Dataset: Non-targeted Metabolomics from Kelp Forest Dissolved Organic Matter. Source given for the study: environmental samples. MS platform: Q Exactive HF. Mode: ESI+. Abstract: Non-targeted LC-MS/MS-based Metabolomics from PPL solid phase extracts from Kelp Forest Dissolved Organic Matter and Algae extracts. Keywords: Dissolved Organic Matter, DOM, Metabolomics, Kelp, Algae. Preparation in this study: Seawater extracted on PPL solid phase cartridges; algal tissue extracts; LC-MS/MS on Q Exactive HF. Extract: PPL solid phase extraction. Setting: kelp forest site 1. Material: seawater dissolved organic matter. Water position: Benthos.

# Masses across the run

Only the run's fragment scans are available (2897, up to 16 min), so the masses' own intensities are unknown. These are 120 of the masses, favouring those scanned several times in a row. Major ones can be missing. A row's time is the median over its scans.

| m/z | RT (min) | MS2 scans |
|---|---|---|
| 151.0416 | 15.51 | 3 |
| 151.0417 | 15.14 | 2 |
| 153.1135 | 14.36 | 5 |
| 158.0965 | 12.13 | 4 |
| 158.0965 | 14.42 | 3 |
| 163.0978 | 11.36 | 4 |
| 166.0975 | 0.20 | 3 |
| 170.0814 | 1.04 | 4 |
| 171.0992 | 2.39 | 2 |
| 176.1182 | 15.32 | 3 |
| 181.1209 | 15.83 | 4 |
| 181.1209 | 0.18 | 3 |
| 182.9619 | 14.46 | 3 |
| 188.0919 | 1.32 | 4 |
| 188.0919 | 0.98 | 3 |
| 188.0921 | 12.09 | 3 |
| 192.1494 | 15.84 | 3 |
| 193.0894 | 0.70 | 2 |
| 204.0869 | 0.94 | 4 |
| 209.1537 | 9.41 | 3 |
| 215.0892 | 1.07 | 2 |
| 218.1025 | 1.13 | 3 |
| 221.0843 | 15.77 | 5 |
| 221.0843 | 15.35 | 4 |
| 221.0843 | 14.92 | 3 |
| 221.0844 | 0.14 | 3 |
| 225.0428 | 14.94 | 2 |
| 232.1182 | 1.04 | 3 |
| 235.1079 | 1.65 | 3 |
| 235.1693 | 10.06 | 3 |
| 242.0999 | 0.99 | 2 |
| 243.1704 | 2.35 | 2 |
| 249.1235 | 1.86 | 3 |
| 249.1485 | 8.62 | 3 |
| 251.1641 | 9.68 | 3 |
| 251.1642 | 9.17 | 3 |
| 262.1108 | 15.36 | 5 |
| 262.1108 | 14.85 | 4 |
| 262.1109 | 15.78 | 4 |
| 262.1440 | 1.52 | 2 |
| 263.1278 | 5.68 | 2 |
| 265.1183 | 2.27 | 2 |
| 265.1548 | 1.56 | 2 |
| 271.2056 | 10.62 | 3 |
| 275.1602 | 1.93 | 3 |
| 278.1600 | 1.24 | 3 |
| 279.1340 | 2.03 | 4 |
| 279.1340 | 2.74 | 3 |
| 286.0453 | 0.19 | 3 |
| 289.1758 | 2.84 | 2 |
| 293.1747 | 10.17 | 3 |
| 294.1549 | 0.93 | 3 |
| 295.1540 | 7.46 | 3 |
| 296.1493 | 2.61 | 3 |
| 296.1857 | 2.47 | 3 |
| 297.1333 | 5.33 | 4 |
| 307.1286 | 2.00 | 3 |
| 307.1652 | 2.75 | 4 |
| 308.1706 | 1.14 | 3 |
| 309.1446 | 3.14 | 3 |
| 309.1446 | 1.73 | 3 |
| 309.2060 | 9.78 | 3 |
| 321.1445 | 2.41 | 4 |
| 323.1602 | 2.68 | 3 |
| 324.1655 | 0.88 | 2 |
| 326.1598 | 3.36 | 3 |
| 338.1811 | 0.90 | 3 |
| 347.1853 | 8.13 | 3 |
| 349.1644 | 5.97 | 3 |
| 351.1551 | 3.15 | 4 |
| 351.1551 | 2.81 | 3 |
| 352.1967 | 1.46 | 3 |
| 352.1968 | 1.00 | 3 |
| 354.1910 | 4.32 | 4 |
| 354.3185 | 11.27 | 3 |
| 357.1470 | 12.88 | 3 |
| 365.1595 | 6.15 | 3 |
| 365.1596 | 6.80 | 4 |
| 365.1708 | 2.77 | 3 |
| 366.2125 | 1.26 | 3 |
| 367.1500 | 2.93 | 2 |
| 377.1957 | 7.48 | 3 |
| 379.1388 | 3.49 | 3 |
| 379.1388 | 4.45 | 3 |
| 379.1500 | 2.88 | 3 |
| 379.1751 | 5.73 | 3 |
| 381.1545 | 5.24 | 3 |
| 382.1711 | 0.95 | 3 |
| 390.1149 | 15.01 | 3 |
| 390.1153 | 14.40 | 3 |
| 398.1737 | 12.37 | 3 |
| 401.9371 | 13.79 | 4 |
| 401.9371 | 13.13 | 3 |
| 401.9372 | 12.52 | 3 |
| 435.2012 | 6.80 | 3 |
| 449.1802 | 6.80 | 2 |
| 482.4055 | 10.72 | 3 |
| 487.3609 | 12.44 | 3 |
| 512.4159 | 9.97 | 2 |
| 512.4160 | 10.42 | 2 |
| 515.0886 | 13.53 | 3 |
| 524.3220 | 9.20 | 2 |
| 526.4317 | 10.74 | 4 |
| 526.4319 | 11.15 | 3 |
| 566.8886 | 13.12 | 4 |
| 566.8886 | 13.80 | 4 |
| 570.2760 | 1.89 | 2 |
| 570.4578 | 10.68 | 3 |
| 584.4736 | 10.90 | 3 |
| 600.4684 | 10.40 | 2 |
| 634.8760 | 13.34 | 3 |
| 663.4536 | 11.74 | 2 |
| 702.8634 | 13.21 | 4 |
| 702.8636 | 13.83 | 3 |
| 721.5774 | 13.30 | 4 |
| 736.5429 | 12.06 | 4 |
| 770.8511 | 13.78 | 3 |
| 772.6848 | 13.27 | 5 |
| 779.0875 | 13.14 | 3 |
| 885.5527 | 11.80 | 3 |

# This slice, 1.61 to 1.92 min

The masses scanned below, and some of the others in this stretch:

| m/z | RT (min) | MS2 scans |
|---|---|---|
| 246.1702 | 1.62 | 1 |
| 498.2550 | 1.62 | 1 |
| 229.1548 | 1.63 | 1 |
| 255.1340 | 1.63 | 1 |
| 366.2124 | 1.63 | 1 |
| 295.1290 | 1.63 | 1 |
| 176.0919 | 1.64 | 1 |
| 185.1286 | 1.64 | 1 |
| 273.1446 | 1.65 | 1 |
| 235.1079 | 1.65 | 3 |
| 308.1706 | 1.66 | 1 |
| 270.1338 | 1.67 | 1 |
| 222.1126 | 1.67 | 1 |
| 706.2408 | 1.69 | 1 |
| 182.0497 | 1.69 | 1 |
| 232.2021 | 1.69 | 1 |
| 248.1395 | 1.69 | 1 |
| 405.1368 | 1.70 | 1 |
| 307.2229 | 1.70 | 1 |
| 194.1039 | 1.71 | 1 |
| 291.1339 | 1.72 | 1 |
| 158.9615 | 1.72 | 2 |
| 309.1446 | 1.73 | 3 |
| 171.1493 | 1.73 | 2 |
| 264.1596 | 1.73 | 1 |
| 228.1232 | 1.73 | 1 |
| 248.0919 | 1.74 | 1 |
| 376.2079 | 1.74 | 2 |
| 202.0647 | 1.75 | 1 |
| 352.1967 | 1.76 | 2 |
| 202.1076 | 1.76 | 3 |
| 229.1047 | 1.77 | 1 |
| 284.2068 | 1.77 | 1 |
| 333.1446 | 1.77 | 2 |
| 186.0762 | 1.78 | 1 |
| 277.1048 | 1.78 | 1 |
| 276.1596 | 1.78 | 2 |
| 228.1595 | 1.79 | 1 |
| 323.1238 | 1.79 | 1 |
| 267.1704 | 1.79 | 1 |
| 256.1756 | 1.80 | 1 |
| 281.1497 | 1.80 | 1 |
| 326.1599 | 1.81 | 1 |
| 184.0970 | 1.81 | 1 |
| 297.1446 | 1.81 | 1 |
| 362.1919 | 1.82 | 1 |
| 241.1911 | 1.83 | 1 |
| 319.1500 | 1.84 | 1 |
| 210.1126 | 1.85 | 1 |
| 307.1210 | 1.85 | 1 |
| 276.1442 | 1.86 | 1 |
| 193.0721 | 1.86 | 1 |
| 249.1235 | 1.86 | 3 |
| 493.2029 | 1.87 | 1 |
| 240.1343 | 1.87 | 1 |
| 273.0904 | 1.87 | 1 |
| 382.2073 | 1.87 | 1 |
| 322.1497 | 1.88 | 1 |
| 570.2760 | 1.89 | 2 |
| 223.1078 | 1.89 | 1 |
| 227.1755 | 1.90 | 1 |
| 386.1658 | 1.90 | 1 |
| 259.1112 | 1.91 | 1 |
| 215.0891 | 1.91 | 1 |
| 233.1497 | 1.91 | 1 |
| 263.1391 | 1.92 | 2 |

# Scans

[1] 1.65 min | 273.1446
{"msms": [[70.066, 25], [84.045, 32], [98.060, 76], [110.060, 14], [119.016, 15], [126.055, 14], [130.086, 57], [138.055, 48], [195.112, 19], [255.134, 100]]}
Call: C12H21N2O5+; most likely C12H20N2O5 as [M+H]+. No structure assigned. Class: Carboxylic acids and derivatives.
Fragment ions: m/z 70.066 C4H8N+; m/z 84.045 C4H6NO+; m/z 98.060 C5H8NO+; m/z 110.060 C6H8NO+; m/z 126.055 C6H8NO2+; m/z 130.086 C6H12NO2+; m/z 138.055 C7H8NO2+; m/z 255.134 C12H19N2O4+

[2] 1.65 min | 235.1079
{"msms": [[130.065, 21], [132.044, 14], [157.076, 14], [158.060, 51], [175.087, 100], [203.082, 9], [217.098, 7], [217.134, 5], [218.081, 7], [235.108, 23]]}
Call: Ion formula C12H15N2O3+; adduct and structure open.
Fragment ions: m/z 130.065 C9H8N+; m/z 132.044 C8H6NO+; m/z 157.076 C10H9N2+; m/z 158.060 C10H8NO+; m/z 175.087 C10H11N2O+; m/z 203.082 C11H11N2O2+; m/z 217.098 C12H13N2O2+; m/z 218.081 C12H12NO3+; m/z 235.108 C12H15N2O3+ (precursor)

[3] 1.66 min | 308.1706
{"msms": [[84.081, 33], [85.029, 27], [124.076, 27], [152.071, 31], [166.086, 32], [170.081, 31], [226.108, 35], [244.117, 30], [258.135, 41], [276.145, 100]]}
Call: Losses from the precursor: CH4O to 276.145. Low-mass fragments fit 85.029 C4H5O2+, 84.081 C5H10N+. Commonly read as 84.081 (lysine or pipecolate immonium), though other structures fit.

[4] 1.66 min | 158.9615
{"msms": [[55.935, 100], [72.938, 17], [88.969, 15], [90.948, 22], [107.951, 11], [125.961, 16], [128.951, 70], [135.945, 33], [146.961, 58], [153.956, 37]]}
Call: Reads as salt cluster ion.

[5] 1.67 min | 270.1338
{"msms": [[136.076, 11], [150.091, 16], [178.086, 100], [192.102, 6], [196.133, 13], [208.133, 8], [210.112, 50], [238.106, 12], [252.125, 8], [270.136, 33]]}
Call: Ion formula C13H20NO5+; adduct and structure open.
Fragment ions: m/z 136.076 C8H10NO+; m/z 150.091 C9H12NO+; m/z 178.086 C10H12NO2+; m/z 192.102 C11H14NO2+; m/z 196.133 C11H18NO2+; m/z 208.133 C12H18NO2+; m/z 210.112 C11H16NO3+; m/z 270.136 C13H20NO5+ (precursor)

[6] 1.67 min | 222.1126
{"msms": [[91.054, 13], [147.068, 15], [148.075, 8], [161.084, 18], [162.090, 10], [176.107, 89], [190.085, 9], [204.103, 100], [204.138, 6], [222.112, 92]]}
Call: C12H16NO3+; most likely C12H15NO3 as [M+H]+. No structure assigned.
Fragment ions: m/z 91.054 C7H7+; m/z 147.068 C9H9NO+•; m/z 148.075 C9H10NO+; m/z 161.084 C10H11NO+•; m/z 176.107 C11H14NO+; m/z 204.103 C12H14NO2+; m/z 222.112 C12H16NO3+ (precursor)

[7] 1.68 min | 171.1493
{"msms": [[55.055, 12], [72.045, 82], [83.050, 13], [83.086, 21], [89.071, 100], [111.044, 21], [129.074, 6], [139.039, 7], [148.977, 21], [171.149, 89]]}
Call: Tentatively 3-Cyclohexyl-1,1-dimethylurea, CN(C)C(=O)NC1CCCCC1 (C9H18N2O, [M+H]+).
Chance of each structure for C9H18N2O [M+H]+: 3-Cyclohexyl-1,1-dimethylurea, CN(C)C(=O)NC1CCCCC1 (0.63); none of these (0.37)
Fragment ions: m/z 55.055 C4H7+; m/z 72.045 C3H6NO+; m/z 83.050 C5H7O+; m/z 83.086 C6H11+; m/z 89.071 C3H9N2O+; m/z 171.149 C9H19N2O+ (precursor)

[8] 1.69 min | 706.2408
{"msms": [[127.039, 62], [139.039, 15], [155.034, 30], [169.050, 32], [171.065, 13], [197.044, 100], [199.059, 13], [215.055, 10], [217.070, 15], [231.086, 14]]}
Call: Tentative formulas, best first: C33H38F2N3O12+, score 0.81. Top candidate: [M+H]+ of C33H37F2N3O12. Assuming C33H38F2N3O12+: peaks explained: 215.055 C9H11O6+, 197.044 C9H9O5+, 171.065 C8H11O4+, 169.050 C8H9O4+, 155.034 C7H7O4+, 139.039 C7H7O3+, 127.039 C6H7O3+.

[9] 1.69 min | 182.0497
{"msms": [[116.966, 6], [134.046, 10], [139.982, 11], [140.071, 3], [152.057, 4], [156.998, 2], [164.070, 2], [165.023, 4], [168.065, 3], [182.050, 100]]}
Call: Ion formula C6H8N5S+; adduct and structure open.

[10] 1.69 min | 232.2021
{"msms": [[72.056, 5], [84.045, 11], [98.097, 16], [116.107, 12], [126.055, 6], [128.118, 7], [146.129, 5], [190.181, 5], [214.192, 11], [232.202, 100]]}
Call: Losses from the precursor: H2O to 214.192. Tentative formulas, best first: C11H26N3O2+, score 0.79. Top candidate: [M+H]+ of C11H25N3O2. Assuming C11H26N3O2+: fragment formulas: 214.192 C11H24N3O+, 190.181 C10H24NO2+, 146.129 C6H16N3O+, 128.118 C6H14N3+, 126.055 C6H8NO2+, 116.107 C6H14NO+, 98.097 C6H12N+, 84.045 C4H6NO+.

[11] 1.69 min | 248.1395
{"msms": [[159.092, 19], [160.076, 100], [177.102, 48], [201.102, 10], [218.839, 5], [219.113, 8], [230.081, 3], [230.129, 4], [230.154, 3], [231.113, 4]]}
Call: Tentatively 3-amino-N-[2-(5-hydroxy-1H-indol-3-yl)ethyl]propanamide, NCCC(=O)NCCc1c[nH]c2ccc(O)cc12 (C13H17N3O2, [M+H]+). Class: Indoles and derivatives.
Chance of each structure for C13H17N3O2 [M+H]+: 3-amino-N-[2-(5-hydroxy-1H-indol-3-yl)ethyl]propanamide, NCCC(=O)NCCc1c[nH]c2ccc(O)cc12 (0.69); none of these (0.31)
Fragment ions: m/z 159.092 C10H11N2+; m/z 160.076 C10H10NO+; m/z 177.102 C10H13N2O+; m/z 201.102 C12H13N2O+; m/z 219.113 C12H15N2O2+; m/z 230.129 C13H16N3O+

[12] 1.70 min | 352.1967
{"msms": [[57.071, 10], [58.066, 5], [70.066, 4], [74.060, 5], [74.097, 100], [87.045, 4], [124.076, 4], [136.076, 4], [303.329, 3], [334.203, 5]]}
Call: Ion formula probably C15H30NO8+. A better scan would help confirm this.
Fragment ions: m/z 57.071 C4H9+; m/z 58.066 C3H8N+; m/z 74.060 C3H8NO+; m/z 74.097 C4H12N+; m/z 124.076 C7H10NO+; m/z 136.076 C8H10NO+

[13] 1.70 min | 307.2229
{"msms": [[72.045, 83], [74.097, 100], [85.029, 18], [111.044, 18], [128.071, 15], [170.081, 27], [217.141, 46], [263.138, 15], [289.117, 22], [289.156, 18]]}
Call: Low-mass fragments fit 85.029 C4H5O2+, 74.097 C4H12N+.

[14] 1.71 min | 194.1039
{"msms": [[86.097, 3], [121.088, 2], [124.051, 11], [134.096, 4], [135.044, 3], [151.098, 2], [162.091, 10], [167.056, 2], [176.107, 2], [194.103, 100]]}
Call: C8H12N5O+; most likely C8H11N5O as [M+H]+. No structure assigned.

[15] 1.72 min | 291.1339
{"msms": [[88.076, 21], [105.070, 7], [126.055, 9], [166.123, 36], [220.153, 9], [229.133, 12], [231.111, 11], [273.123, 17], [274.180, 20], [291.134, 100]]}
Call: C15H19N2O4+; most likely C15H18N2O4 as [M+H]+. No structure assigned.
Fragment ions: m/z 88.076 C4H10NO+; m/z 105.070 C8H9+; m/z 126.055 C6H8NO2+; m/z 166.123 C10H16NO+; m/z 229.133 C14H17N2O+; m/z 273.123 C15H17N2O3+; m/z 291.134 C15H19N2O4+ (precursor)

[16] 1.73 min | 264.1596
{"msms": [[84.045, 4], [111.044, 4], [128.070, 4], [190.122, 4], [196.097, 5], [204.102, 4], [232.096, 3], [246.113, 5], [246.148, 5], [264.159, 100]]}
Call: Ion formula C15H22NO3+; adduct and structure open.
Fragment ions: m/z 84.045 C4H6NO+; m/z 111.044 C6H7O2+; m/z 128.070 C6H10NO2+; m/z 190.122 C12H16NO+; m/z 196.097 C10H14NO3+; m/z 204.102 C12H14NO2+; m/z 246.148 C15H20NO2+; m/z 264.159 C15H22NO3+ (precursor)

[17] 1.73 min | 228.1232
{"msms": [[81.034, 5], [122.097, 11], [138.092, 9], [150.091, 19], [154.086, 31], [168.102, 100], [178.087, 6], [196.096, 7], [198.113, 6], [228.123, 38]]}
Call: Ion formula C11H18NO4+; adduct and structure open.
Fragment ions: m/z 81.034 C5H5O+; m/z 122.097 C8H12N+; m/z 138.092 C8H12NO+; m/z 150.091 C9H12NO+; m/z 154.086 C8H12NO2+; m/z 168.102 C9H14NO2+; m/z 178.087 C10H12NO2+; m/z 196.096 C10H14NO3+; m/z 198.113 C10H16NO3+; m/z 228.123 C11H18NO4+ (precursor)

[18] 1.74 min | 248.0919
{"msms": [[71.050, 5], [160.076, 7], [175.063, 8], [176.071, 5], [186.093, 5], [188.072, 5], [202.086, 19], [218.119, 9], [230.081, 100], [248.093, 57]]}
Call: Ion formula C13H14NO4+; adduct and structure open.
Fragment ions: m/z 71.050 C4H7O+; m/z 160.076 C10H10NO+; m/z 176.071 C10H10NO2+; m/z 186.093 C12H12NO+; m/z 188.072 C11H10NO2+; m/z 202.086 C12H12NO2+; m/z 230.081 C13H12NO3+; m/z 248.093 C13H14NO4+ (precursor)

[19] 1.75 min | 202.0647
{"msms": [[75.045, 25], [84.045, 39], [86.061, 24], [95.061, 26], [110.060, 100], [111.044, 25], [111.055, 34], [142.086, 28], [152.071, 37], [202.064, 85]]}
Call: Ion formula probably C7H12N3O2S+.
Fragment ions: m/z 75.045 C3H7O2+; m/z 84.045 C4H6NO+; m/z 86.061 C4H8NO+; m/z 95.061 C5H7N2+; m/z 110.060 C6H8NO+; m/z 111.044 C6H7O2+; m/z 111.055 C5H7N2O+; m/z 142.086 C7H12NO2+; m/z 202.064 C7H12N3O2S+ (precursor)

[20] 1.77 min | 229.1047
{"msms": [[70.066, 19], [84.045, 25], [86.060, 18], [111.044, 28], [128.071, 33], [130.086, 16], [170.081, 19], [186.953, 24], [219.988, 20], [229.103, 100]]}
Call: Low-mass fragments fit 170.081 C8H12NO3+, 86.060 C4H8NO+, 84.045 C4H6NO+, 70.066 C4H8N+. Commonly read as 84.045 (glutamate or glutamine fragment), 70.066 (proline immonium), though other structures fit.

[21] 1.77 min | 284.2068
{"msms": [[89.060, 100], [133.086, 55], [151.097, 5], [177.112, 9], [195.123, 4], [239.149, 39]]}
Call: Tentatively 3,6,9,12,15-Pentaoxaheptadecan-1-ol, CCOCCOCCOCCOCCOCCO (C12H26O6, [M+NH4]+). Class: Organooxygen compounds.
Chance of each structure for C12H26O6 [M+NH4]+: 3,6,9,12,15-Pentaoxaheptadecan-1-ol, CCOCCOCCOCCOCCOCCO (0.55); none of these (0.45)
Fragment ions: m/z 89.060 C4H9O2+; m/z 133.086 C6H13O3+; m/z 151.097 C6H15O4+; m/z 239.149 C10H23O6+

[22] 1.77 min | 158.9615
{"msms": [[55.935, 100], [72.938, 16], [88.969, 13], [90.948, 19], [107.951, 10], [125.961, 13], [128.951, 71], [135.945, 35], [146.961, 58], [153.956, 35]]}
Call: Reads as salt cluster ion.

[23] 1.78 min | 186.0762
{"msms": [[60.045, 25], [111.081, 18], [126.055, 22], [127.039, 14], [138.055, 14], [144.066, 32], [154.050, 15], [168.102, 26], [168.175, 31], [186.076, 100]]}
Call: Ion formula C8H12NO4+; adduct and structure open.
Fragment ions: m/z 60.045 C2H6NO+; m/z 111.081 C7H11O+; m/z 126.055 C6H8NO2+; m/z 127.039 C6H7O3+; m/z 138.055 C7H8NO2+; m/z 144.066 C6H10NO3+; m/z 154.050 C7H8NO3+; m/z 186.076 C8H12NO4+ (precursor)

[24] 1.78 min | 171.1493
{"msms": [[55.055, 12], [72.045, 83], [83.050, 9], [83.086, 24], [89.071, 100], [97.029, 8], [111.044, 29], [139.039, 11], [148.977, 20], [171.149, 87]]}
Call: Tentatively 3-Cyclohexyl-1,1-dimethylurea, CN(C)C(=O)NC1CCCCC1 (C9H18N2O, [M+H]+).
Chance of each structure for C9H18N2O [M+H]+: 3-Cyclohexyl-1,1-dimethylurea, CN(C)C(=O)NC1CCCCC1 (0.62); none of these (0.38)
Fragment ions: m/z 55.055 C4H7+; m/z 72.045 C3H6NO+; m/z 83.050 C5H7O+; m/z 83.086 C6H11+; m/z 89.071 C3H9N2O+; m/z 171.149 C9H19N2O+ (precursor)

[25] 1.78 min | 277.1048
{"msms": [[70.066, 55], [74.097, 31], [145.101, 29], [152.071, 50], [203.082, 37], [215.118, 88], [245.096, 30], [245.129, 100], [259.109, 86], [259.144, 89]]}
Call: Low-mass fragments fit 152.071 C8H10NO2+, 74.097 C4H12N+.

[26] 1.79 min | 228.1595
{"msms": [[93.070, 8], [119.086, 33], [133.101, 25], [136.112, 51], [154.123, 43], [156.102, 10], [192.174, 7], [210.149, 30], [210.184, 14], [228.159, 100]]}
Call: C12H22NO3+; most likely C12H21NO3 as [M+H]+. No structure assigned.
Fragment ions: m/z 93.070 C7H9+; m/z 119.086 C9H11+; m/z 133.101 C10H13+; m/z 136.112 C9H14N+; m/z 154.123 C9H16NO+; m/z 156.102 C8H14NO2+; m/z 210.149 C12H20NO2+; m/z 228.159 C12H22NO3+ (precursor)

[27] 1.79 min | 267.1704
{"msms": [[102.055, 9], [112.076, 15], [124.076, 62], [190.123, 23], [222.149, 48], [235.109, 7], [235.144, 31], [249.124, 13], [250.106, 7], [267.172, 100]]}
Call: Ion formula C14H23N2O3+; adduct and structure open.
Fragment ions: m/z 102.055 C4H8NO2+; m/z 112.076 C6H10NO+; m/z 124.076 C7H10NO+; m/z 190.123 C12H16NO+; m/z 222.149 C13H20NO2+; m/z 235.144 C13H19N2O2+; m/z 267.172 C14H23N2O3+ (precursor)

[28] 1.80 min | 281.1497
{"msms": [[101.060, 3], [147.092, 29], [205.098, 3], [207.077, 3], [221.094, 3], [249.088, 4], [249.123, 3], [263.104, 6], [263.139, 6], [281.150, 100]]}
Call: Ion formula C14H21N2O4+; adduct and structure open.
Fragment ions: m/z 101.060 C5H9O2+; m/z 147.092 C9H11N2+; m/z 205.098 C11H13N2O2+; m/z 207.077 C10H11N2O3+; m/z 263.139 C14H19N2O3+; m/z 281.150 C14H21N2O4+ (precursor)

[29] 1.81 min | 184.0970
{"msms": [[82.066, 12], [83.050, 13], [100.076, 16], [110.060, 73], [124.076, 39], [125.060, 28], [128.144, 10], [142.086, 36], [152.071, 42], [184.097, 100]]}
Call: Ion formula C9H14NO3+; adduct and structure open.
Fragment ions: m/z 82.066 C5H8N+; m/z 83.050 C5H7O+; m/z 100.076 C5H10NO+; m/z 110.060 C6H8NO+; m/z 124.076 C7H10NO+; m/z 125.060 C7H9O2+; m/z 142.086 C7H12NO2+; m/z 152.071 C8H10NO2+; m/z 184.097 C9H14NO3+ (precursor)

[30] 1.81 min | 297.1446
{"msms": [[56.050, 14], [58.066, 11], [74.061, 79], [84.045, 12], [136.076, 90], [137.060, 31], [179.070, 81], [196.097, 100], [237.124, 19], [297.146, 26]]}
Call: C14H21N2O5+; most likely C14H20N2O5 as [M+H]+. No structure assigned. Class: Carboxylic acids and derivatives.
Chance of each structure for C14H20N2O5 [M+H]+: COC(=O)C(Cc1ccc(O)cc1)NC(=O)C(N)C(C)O (in silico) (0.22); none of these (0.78)
Fragment ions: m/z 56.050 C3H6N+; m/z 58.066 C3H8N+; m/z 74.061 C3H8NO+; m/z 84.045 C4H6NO+; m/z 136.076 C8H10NO+; m/z 137.060 C8H9O2+; m/z 179.070 C10H11O3+; m/z 196.097 C10H14NO3+; m/z 237.124 C12H17N2O3+; m/z 297.146 C14H21N2O5+ (precursor)

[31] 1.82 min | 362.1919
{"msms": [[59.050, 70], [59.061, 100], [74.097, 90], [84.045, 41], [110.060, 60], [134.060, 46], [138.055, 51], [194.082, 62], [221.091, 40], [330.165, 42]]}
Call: Low-mass fragments fit 138.055 C7H8NO2+, 110.060 C6H8NO+, 84.045 C4H6NO+. Commonly read as 84.045 (glutamate or glutamine fragment), though other structures fit.

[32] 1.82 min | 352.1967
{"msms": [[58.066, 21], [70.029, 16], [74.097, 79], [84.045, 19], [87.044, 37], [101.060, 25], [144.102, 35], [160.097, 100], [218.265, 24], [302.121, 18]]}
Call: Ion formula probably C15H30NO8+.
Chance of each structure for C15H29NO8 [M+H]+: COC1OC(C)C(O)C(C)(O)C1OC1OC(C)C(O)C(OC)C1N (0.37); COC1OC(CO)C(OC2OC(CO)C(C)C(O)C2N)C(O)C1C (0.04); none of these (0.59)
Fragment ions: m/z 58.066 C3H8N+; m/z 70.029 C3H4NO+; m/z 74.097 C4H12N+; m/z 84.045 C4H6NO+; m/z 87.044 C4H7O2+; m/z 101.060 C5H9O2+; m/z 144.102 C7H14NO2+; m/z 160.097 C7H14NO3+

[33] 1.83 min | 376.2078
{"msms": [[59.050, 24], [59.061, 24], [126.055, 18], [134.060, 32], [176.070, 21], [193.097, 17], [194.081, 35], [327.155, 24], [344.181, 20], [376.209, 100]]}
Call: Ion formula probably C16H30N3O7+. A better scan would help confirm this.
Fragment ions: m/z 59.050 C3H7O+; m/z 59.061 C2H7N2+; m/z 126.055 C6H8NO2+; m/z 134.060 C8H8NO+; m/z 176.070 C10H10NO2+; m/z 193.097 C10H13N2O2+; m/z 194.081 C10H12NO3+; m/z 327.155 C15H23N2O6+; m/z 376.209 C16H30N3O7+ (precursor)

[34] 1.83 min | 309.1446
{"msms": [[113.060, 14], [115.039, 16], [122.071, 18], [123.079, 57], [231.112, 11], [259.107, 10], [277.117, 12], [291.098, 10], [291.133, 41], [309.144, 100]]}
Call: C15H21N2O5+; most likely C15H20N2O5 as [M+H]+. No structure assigned.

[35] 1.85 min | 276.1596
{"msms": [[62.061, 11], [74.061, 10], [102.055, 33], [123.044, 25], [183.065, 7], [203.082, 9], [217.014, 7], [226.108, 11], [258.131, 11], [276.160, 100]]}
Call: C16H22NO3+; most likely C16H21NO3 as [M+H]+. No structure assigned.
Fragment ions: m/z 62.061 C2H8NO+; m/z 74.061 C3H8NO+; m/z 102.055 C4H8NO2+; m/z 123.044 C7H7O2+; m/z 276.160 C16H22NO3+ (precursor)

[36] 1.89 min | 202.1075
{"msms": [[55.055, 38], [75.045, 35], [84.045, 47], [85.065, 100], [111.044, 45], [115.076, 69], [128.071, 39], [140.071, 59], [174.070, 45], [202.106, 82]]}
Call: Losses from the precursor: C3H9NO2 to 111.044. Tentative formulas, best first: C9H16NO4+, score 0.75. Assuming C9H16NO4+: peaks explained: 140.071 C7H10NO2+, 128.071 C6H10NO2+, 115.076 C6H11O2+, 111.044 C6H7O2+, 85.065 C5H9O+, 84.045 C4H6NO+, 75.045 C3H7O2+, 55.055 C4H7+.

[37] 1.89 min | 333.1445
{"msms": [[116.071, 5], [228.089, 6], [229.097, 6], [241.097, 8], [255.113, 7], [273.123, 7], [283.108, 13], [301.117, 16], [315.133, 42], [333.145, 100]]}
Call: C17H21N2O5+; most likely C17H20N2O5 as [M+H]+. No structure assigned.

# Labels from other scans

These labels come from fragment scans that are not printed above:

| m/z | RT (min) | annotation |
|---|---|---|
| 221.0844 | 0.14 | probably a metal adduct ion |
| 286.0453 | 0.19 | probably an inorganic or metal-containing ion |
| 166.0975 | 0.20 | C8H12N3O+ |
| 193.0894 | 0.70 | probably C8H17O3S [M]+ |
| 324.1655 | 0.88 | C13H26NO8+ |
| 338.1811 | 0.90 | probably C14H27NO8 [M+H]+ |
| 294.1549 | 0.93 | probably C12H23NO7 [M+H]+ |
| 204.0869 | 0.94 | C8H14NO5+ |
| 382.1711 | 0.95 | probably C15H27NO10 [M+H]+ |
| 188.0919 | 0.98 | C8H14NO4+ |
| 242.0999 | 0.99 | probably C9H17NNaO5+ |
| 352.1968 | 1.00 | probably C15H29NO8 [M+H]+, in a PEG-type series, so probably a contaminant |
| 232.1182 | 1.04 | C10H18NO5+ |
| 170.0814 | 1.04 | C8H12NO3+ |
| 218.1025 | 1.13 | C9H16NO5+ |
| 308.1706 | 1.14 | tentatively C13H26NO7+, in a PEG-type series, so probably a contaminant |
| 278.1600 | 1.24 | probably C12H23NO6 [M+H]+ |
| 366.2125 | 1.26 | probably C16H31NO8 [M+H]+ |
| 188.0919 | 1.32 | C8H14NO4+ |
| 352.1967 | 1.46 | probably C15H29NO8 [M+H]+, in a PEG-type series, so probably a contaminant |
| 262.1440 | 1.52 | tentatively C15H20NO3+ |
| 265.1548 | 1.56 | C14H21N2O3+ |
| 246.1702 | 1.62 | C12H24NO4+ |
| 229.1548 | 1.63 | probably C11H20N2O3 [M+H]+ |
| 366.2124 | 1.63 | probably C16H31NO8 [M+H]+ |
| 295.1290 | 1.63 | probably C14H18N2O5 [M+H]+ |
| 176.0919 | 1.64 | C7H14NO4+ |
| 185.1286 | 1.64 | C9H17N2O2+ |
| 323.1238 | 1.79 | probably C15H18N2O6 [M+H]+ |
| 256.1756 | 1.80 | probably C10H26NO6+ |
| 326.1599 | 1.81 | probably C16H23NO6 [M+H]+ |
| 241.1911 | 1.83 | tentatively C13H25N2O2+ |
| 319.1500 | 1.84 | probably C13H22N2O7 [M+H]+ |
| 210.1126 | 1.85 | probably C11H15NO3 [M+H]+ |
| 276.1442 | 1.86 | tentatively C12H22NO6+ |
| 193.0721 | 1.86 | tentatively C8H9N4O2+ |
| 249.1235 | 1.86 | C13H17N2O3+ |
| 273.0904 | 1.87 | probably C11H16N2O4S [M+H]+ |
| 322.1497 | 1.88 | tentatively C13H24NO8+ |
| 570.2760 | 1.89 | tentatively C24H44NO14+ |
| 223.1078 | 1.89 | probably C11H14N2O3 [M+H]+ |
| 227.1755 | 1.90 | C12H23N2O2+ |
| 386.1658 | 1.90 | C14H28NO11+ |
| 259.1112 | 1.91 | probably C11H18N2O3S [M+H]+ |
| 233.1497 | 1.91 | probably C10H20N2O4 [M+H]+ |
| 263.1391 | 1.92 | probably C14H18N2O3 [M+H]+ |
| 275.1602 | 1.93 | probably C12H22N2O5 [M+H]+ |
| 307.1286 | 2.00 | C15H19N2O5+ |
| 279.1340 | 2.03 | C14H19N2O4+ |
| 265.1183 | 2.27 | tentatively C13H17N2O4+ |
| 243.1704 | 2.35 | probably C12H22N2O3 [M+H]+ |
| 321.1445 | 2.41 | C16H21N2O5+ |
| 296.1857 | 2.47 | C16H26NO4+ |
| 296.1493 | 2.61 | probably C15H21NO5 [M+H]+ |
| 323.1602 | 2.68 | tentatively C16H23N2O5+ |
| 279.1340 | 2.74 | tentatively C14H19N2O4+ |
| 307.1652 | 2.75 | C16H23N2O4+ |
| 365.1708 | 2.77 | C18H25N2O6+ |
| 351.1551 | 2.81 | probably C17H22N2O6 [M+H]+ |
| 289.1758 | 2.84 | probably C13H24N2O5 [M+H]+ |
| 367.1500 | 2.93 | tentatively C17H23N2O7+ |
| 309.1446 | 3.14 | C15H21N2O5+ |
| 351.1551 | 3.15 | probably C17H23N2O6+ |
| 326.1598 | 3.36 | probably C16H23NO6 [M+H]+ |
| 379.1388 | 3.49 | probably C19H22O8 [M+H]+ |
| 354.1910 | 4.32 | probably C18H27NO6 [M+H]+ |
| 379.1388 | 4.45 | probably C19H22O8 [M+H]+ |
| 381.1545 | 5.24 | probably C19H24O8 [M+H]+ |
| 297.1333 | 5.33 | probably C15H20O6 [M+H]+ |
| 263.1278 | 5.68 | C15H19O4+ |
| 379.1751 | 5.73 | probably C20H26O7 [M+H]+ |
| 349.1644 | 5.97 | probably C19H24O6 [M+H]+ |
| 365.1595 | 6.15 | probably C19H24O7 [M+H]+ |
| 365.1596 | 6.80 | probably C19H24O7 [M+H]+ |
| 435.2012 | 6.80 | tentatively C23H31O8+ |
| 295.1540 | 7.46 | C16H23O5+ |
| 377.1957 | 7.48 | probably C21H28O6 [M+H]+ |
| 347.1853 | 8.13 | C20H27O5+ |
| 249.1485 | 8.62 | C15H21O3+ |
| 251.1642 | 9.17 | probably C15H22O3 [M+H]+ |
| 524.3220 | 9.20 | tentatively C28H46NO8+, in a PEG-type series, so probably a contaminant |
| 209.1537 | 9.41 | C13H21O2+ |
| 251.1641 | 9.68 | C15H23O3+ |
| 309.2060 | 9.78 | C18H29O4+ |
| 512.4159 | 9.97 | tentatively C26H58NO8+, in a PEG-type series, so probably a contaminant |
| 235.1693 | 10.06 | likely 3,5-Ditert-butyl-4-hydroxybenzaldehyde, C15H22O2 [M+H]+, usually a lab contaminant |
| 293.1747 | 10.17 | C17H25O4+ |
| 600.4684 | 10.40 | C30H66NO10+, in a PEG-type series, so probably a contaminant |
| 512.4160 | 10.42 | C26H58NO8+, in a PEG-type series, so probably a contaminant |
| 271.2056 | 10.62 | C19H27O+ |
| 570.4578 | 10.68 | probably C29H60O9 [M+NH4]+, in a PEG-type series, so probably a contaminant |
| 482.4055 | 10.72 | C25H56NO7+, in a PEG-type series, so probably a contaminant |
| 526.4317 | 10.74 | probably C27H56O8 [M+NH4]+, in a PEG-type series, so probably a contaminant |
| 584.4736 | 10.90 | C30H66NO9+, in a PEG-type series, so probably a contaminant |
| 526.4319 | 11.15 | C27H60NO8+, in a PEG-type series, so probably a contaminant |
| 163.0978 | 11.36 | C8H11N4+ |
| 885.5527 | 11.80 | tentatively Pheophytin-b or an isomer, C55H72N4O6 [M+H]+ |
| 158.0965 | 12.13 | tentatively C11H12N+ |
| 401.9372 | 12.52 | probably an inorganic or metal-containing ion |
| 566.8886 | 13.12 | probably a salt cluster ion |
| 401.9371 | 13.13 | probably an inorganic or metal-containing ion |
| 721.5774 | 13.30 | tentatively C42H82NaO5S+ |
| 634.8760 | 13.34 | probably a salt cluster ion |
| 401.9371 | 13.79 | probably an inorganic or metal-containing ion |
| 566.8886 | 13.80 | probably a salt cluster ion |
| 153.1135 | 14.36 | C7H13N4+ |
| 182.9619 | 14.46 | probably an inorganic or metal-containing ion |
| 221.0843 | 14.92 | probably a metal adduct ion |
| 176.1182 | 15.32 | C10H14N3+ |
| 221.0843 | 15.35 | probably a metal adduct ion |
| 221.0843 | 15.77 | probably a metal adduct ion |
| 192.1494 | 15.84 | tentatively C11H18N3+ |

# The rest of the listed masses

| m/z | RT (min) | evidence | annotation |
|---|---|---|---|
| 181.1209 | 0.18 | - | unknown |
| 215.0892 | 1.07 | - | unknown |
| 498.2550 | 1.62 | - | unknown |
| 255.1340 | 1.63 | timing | probably [M+H-H2O]+ of the molecule that gives 273.1446 (C12H20N2O5) |
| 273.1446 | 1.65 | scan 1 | probably C12H20N2O5 [M+H]+ |
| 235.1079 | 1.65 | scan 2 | C12H15N2O3+ |
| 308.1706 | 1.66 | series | likely an ethoxylated polymer, one of a series 44.026 Da apart in neutral mass |
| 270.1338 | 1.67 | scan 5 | C13H20NO5+ |
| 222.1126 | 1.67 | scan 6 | probably C12H15NO3 [M+H]+ |
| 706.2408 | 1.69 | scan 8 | unknown |
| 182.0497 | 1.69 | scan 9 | probably C6H8N5S+ |
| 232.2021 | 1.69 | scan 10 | unknown |
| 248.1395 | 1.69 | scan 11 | tentatively 3-amino-N-[2-(5-hydroxy-1H-indol-3-yl)ethyl]propanamide, C13H17N3O2 [M+H]+ |
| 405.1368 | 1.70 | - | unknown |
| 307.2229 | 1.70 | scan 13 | unknown |
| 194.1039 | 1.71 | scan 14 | probably C8H11N5O [M+H]+ |
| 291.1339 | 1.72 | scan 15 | probably C15H18N2O4 [M+H]+ |
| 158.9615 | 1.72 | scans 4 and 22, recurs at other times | probably a salt cluster ion (perhaps background, or a peak's tail) |
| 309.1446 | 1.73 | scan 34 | probably C15H20N2O5 [M+H]+ |
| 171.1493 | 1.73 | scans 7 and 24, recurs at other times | tentatively 3-Cyclohexyl-1,1-dimethylurea, C9H18N2O [M+H]+ (perhaps background, or a peak's tail) |
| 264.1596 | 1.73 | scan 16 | C15H22NO3+ |
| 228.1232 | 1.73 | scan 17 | C11H18NO4+ |
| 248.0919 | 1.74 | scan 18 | C13H14NO4+ |
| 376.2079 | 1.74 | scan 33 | tentatively C16H30N3O7+ |
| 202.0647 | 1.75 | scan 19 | tentatively C7H12N3O2S+ |
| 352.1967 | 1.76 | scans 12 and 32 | tentatively C15H30NO8+, in a PEG-type series, so probably a contaminant |
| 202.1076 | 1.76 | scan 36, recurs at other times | unknown (perhaps background, or a peak's tail) |
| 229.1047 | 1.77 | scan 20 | unknown |
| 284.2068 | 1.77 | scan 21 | tentatively 3,6,9,12,15-Pentaoxaheptadecan-1-ol, C12H26O6 [M+NH4]+, usually a lab contaminant |
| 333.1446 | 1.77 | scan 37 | probably C17H20N2O5 [M+H]+ |
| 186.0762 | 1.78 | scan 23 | C8H12NO4+ |
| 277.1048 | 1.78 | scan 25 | unknown |
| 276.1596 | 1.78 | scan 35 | probably C16H21NO3 [M+H]+ |
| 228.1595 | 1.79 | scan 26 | probably C12H21NO3 [M+H]+ |
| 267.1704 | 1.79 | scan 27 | C14H23N2O3+ |
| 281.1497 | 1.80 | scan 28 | C14H21N2O4+ |
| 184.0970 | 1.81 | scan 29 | C9H14NO3+ |
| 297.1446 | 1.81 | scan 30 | probably C14H20N2O5 [M+H]+ |
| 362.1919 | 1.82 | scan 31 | unknown |
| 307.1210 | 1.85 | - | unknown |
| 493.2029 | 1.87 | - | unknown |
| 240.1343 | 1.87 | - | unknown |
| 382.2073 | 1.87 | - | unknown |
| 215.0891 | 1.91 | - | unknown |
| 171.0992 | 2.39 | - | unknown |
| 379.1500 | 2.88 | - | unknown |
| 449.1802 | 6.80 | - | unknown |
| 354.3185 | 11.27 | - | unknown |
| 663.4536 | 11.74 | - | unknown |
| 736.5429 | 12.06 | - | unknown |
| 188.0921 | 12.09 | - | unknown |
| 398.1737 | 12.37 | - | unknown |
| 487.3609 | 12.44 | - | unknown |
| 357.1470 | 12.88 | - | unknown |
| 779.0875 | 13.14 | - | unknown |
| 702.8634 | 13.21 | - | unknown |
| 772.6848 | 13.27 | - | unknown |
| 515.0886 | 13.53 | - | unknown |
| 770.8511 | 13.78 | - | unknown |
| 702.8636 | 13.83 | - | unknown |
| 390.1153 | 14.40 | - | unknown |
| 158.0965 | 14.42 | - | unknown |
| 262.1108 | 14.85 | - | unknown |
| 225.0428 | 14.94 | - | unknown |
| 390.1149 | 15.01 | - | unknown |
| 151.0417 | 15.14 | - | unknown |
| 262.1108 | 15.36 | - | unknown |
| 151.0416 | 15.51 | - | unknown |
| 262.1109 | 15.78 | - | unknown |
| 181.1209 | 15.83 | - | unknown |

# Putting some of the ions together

- At 1.65 min, 2 masses probably come from one molecule, C12H20N2O5: 273.1446 [M+H]+ and 255.1340 [M+H-H2O]+.